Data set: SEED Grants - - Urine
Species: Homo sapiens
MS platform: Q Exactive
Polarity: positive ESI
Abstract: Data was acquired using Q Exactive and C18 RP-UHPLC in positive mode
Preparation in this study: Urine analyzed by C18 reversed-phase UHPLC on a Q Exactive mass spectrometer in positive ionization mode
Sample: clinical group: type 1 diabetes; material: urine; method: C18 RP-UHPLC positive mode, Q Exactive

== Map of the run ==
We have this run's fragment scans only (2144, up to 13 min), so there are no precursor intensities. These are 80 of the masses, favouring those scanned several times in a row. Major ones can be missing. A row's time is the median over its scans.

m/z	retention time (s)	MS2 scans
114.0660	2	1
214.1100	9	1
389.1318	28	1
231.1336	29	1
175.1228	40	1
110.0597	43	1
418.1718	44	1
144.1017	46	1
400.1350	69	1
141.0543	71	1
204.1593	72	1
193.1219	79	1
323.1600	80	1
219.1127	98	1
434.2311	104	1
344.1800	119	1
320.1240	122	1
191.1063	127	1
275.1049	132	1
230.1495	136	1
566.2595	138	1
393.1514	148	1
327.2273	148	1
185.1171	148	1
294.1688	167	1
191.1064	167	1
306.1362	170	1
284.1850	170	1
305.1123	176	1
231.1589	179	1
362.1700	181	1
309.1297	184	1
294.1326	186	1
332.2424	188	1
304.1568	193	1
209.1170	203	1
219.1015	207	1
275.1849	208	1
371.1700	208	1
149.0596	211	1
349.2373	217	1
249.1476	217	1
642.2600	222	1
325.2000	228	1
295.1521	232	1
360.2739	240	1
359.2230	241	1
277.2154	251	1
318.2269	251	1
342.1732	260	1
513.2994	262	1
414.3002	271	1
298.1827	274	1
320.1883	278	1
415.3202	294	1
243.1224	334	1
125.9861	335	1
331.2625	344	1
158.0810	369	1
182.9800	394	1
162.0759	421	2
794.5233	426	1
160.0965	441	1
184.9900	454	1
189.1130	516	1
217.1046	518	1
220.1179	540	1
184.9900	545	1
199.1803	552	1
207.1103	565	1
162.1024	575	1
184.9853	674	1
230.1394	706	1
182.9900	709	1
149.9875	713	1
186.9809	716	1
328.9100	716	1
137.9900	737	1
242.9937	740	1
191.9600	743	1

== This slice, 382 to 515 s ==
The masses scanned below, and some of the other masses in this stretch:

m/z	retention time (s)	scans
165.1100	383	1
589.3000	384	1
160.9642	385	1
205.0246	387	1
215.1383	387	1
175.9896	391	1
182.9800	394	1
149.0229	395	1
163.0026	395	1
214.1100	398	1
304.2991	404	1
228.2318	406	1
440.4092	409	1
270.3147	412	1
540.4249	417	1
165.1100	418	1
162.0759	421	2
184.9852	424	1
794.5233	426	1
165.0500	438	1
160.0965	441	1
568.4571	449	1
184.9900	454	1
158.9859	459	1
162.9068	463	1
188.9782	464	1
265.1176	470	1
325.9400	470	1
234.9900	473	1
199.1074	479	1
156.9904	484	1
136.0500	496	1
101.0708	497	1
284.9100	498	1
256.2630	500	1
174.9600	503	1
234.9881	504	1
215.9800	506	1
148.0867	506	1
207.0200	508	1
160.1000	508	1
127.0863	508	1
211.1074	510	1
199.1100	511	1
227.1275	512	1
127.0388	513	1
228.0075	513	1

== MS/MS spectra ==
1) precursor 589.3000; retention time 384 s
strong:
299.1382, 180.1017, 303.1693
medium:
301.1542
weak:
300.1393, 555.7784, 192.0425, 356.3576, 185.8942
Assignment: C33H41N4O6+; most likely C33H40N4O6 as [M+H]+. No structure assigned. Estimated probability 0.97.
Peaks: 303.1693: C17H23N2O3+; 301.1542: C17H21N2O3+; 299.1382: C17H19N2O3+; 180.1017: C10H14NO2+

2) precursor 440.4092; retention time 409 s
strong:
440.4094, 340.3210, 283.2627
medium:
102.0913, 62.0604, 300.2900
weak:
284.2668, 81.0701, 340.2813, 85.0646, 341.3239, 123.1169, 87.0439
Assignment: C27H54NO3+; most likely C27H53NO3 as [M+H]+. No structure assigned. Estimated probability 0.97.
Peaks: 440.4094: C27H54NO3+ (precursor); 340.3210: C21H42NO2+; 300.2900: C18H38NO2+; 283.2627: C18H35O2+; 123.1169: C9H15+; 102.0913: C5H12NO+; 87.0439: C4H7O2+; 85.0646: C5H9O+; 81.0701: C6H9+; 62.0604: C2H8NO+
Possible structures for C27H53NO3 [M+H]+ (probability): 20% CCCCCCCCCCCCCCCC(=O)OCCN1C(C)(C)CC(O)CC1(C)C (in silico); 80% something else

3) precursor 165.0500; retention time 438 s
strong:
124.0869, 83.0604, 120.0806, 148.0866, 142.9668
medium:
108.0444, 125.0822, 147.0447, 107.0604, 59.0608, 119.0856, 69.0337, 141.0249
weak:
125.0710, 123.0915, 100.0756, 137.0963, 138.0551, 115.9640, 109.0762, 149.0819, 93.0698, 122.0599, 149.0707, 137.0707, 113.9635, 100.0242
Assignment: Fragments with one fitting formula: 107.0604 C6H7N2+, 59.0608 C2H7N2+.

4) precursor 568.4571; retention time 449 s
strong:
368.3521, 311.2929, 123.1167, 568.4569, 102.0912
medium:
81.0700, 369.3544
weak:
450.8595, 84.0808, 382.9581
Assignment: C33H62NO6+; most likely C33H61NO6 as [M+H]+. No structure assigned. Estimated probability 0.97.
Peaks: 568.4569: C33H62NO6+ (precursor); 368.3521: C23H46NO2+; 311.2929: C20H39O2+; 123.1167: C9H15+; 102.0912: C5H12NO+; 84.0808: C5H10N+; 81.0700: C6H9+
Possible structures for C33H61NO6 [M+H]+ (probability): 22% CCCCCCCCCCCCCCCCCC(=O)OCCN1C(C)(C)CC(OC(=O)CCC(=O)O)CC1(C)C (in silico); 78% something else

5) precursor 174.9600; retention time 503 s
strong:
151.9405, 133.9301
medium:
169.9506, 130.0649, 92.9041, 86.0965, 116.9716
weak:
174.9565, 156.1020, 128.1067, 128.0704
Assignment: Likely inorganic or metal-containing ion. This scan alone may not settle the call. Estimated probability 0.78.

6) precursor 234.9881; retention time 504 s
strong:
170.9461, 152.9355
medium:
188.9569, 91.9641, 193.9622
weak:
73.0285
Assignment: Likely inorganic or metal-containing ion. Estimated probability 0.80.

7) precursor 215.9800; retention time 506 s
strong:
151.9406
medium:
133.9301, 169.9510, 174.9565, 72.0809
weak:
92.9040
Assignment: Likely inorganic or metal-containing ion. Estimated probability 0.80.

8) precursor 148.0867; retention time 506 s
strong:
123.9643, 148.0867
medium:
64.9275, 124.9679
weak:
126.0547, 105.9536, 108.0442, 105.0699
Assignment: Best ion formula, uncertain: C8H10N3+. Another ion of the same compound would help confirm this. Some main peaks are unassigned, so the spectrum may be mixed.

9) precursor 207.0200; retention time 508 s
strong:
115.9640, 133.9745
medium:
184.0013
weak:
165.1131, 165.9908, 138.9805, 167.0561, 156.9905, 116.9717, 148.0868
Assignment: Likely inorganic or metal-containing ion. This scan alone may not settle the call. Estimated probability 0.78.

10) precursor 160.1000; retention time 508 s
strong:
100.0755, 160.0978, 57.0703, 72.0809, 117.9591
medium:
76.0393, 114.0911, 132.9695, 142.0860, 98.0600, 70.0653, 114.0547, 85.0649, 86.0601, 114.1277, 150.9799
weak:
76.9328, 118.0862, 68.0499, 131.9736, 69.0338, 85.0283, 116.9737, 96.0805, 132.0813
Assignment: No confident match or formula.

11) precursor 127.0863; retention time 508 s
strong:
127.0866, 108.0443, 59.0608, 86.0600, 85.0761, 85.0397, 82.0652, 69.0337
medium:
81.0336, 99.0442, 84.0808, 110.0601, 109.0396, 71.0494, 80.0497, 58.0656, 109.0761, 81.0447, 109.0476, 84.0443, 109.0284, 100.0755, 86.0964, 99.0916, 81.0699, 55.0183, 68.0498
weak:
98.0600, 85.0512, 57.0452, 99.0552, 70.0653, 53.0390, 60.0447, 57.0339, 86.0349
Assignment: Ion formula C6H11N2O+; adduct and structure open. Estimated probability 0.99.
Peaks: 127.0866: C6H11N2O+ (precursor); 110.0601: C6H8NO+ (NH3 lost); 109.0761: C6H9N2+ (H2O lost); 100.0755: C5H10NO+ (HCN lost); 99.0916: C5H11N2+ (CO lost); 99.0552: C4H7N2O+ (C2H4 lost); 98.0600: C5H8NO+ (CH3N lost); 86.0600: C4H8NO+ (C2H3N lost); 85.0761: C4H9N2+ (C2H2O lost); 85.0397: C3H5N2O+ (C3H6 lost); 84.0808: C5H10N+ (HNCO lost); 84.0443: C4H6NO+ (C2H5N lost); 82.0652: C5H8N+ (CH3NO lost); 81.0447: C4H5N2+ (C2H6O lost); 81.0336: C5H5O+ (CH6N2 lost); 80.0497: C5H6N+ (CH5NO lost); 71.0494: C4H7O+ (C2H4N2 lost); 70.0653: C4H8N+ (C2H3NO lost); 69.0337: C4H5O+ (C2H6N2 lost); 68.0498: C4H6N+ (C2H5NO lost); 60.0447: C2H6NO+ (C4H5N lost); 59.0608: C2H7N2+ (C4H4O lost); 58.0656: C3H8N+ (C3H3NO lost); 57.0452: C2H5N2+ (C4H6O lost); 57.0339: C3H5O+ (C3H6N2 lost); 55.0183: C3H3O+ (C3H8N2 lost); 53.0390: C4H5+ (C2H6N2O lost)

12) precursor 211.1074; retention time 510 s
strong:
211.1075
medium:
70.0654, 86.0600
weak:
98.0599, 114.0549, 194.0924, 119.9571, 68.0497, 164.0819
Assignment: Tentatively Cyclic-Pro-hyp, O=C1C2CC(O)CN2C(=O)C2CCCN12 or a related isomer (C10H14N2O3, [M+H]+). Estimated probability 0.61.
Peaks: 211.1075: C10H15N2O3+ (precursor); 114.0549: C5H8NO2+ (C5H7NO lost); 98.0599: C5H8NO+; 86.0600: C4H8NO+; 70.0654: C4H8N+; 68.0497: C4H6N+

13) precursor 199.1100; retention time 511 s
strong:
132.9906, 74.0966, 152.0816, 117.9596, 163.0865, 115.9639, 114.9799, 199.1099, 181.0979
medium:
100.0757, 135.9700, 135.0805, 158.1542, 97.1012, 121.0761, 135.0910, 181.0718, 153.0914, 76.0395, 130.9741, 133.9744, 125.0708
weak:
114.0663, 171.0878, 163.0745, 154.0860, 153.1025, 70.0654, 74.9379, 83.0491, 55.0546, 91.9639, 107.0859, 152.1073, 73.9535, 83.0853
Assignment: Fragments with one fitting formula: 153.0914 C9H13O2+, 152.1073 C9H14NO+, 135.0805 C9H11O+, 121.0761 C7H9N2+, 107.0859 C8H11+, 97.1012 C7H13+, 83.0853 C6H11+, 83.0491 C5H7O+, 74.0966 C4H12N+, 70.0654 C4H8N+, 55.0546 C4H7+.

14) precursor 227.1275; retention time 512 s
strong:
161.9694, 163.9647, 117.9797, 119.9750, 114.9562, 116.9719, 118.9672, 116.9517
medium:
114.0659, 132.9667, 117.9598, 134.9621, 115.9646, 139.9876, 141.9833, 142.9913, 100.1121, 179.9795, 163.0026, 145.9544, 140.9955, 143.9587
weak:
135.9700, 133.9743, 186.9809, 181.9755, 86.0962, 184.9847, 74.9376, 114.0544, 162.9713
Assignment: Fragments with one fitting formula: 86.0962 C5H12N+.

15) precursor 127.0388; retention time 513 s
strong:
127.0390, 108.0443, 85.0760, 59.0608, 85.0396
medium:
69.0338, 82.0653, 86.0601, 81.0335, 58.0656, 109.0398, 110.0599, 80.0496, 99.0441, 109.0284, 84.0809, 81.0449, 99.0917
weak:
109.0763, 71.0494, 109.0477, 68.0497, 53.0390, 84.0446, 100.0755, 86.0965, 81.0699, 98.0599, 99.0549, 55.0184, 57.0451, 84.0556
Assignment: Losses from the precursor: H2O to 109.0284, CO to 99.0441, CH2O2 to 81.0335, C2H2O3 to 53.0390. Fragments with one fitting formula: 109.0284 C6H5O2+, 99.0441 C5H7O2+, 85.0396 C3H5N2O+, 81.0449 C4H5N2+, 81.0335 C5H5O+, 71.0494 C4H7O+, 69.0338 C4H5O+, 53.0390 C4H5+.

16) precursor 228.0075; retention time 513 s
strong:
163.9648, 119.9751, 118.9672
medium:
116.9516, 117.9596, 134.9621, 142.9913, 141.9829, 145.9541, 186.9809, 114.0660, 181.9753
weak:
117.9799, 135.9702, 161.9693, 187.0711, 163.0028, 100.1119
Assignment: Likely inorganic or metal-containing ion. Estimated probability 0.80.

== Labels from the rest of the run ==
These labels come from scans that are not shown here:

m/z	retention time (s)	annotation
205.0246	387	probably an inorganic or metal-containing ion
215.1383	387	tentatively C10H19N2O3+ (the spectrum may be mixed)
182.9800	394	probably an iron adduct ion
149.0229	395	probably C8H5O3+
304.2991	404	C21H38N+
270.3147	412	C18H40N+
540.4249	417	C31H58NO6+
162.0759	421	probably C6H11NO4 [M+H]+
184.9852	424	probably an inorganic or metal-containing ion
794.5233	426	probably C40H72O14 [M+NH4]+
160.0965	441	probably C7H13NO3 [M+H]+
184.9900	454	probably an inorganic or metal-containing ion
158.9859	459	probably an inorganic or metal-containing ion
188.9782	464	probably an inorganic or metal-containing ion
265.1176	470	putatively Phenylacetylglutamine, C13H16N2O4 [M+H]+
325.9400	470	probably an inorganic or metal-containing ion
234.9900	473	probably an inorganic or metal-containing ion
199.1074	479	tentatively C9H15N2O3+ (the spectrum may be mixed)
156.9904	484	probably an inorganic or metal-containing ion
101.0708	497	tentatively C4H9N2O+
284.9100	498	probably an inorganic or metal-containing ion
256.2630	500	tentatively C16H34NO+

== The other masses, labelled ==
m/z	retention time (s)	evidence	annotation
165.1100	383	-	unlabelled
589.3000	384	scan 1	probably C33H40N4O6 [M+H]+
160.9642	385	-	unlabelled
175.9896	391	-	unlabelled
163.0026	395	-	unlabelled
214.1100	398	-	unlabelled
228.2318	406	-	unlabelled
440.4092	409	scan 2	probably C27H53NO3 [M+H]+
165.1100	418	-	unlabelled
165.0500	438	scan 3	unlabelled
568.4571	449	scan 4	probably C33H61NO6 [M+H]+
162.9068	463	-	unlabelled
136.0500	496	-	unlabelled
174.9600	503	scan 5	probably an inorganic or metal-containing ion
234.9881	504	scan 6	probably an inorganic or metal-containing ion
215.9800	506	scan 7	probably an inorganic or metal-containing ion
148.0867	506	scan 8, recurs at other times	tentatively C8H10N3+ (the spectrum may be mixed) (perhaps background, or a peak's tail)
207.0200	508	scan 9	probably an inorganic or metal-containing ion
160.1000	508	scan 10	unlabelled
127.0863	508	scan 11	C6H11N2O+
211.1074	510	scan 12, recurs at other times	tentatively Cyclic-Pro-hyp or an isomer, C10H14N2O3 [M+H]+ (perhaps background, or a peak's tail)
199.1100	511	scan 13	unlabelled
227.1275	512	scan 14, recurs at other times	unlabelled (perhaps background, or a peak's tail)
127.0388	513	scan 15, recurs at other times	unlabelled (perhaps background, or a peak's tail)
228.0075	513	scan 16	probably an inorganic or metal-containing ion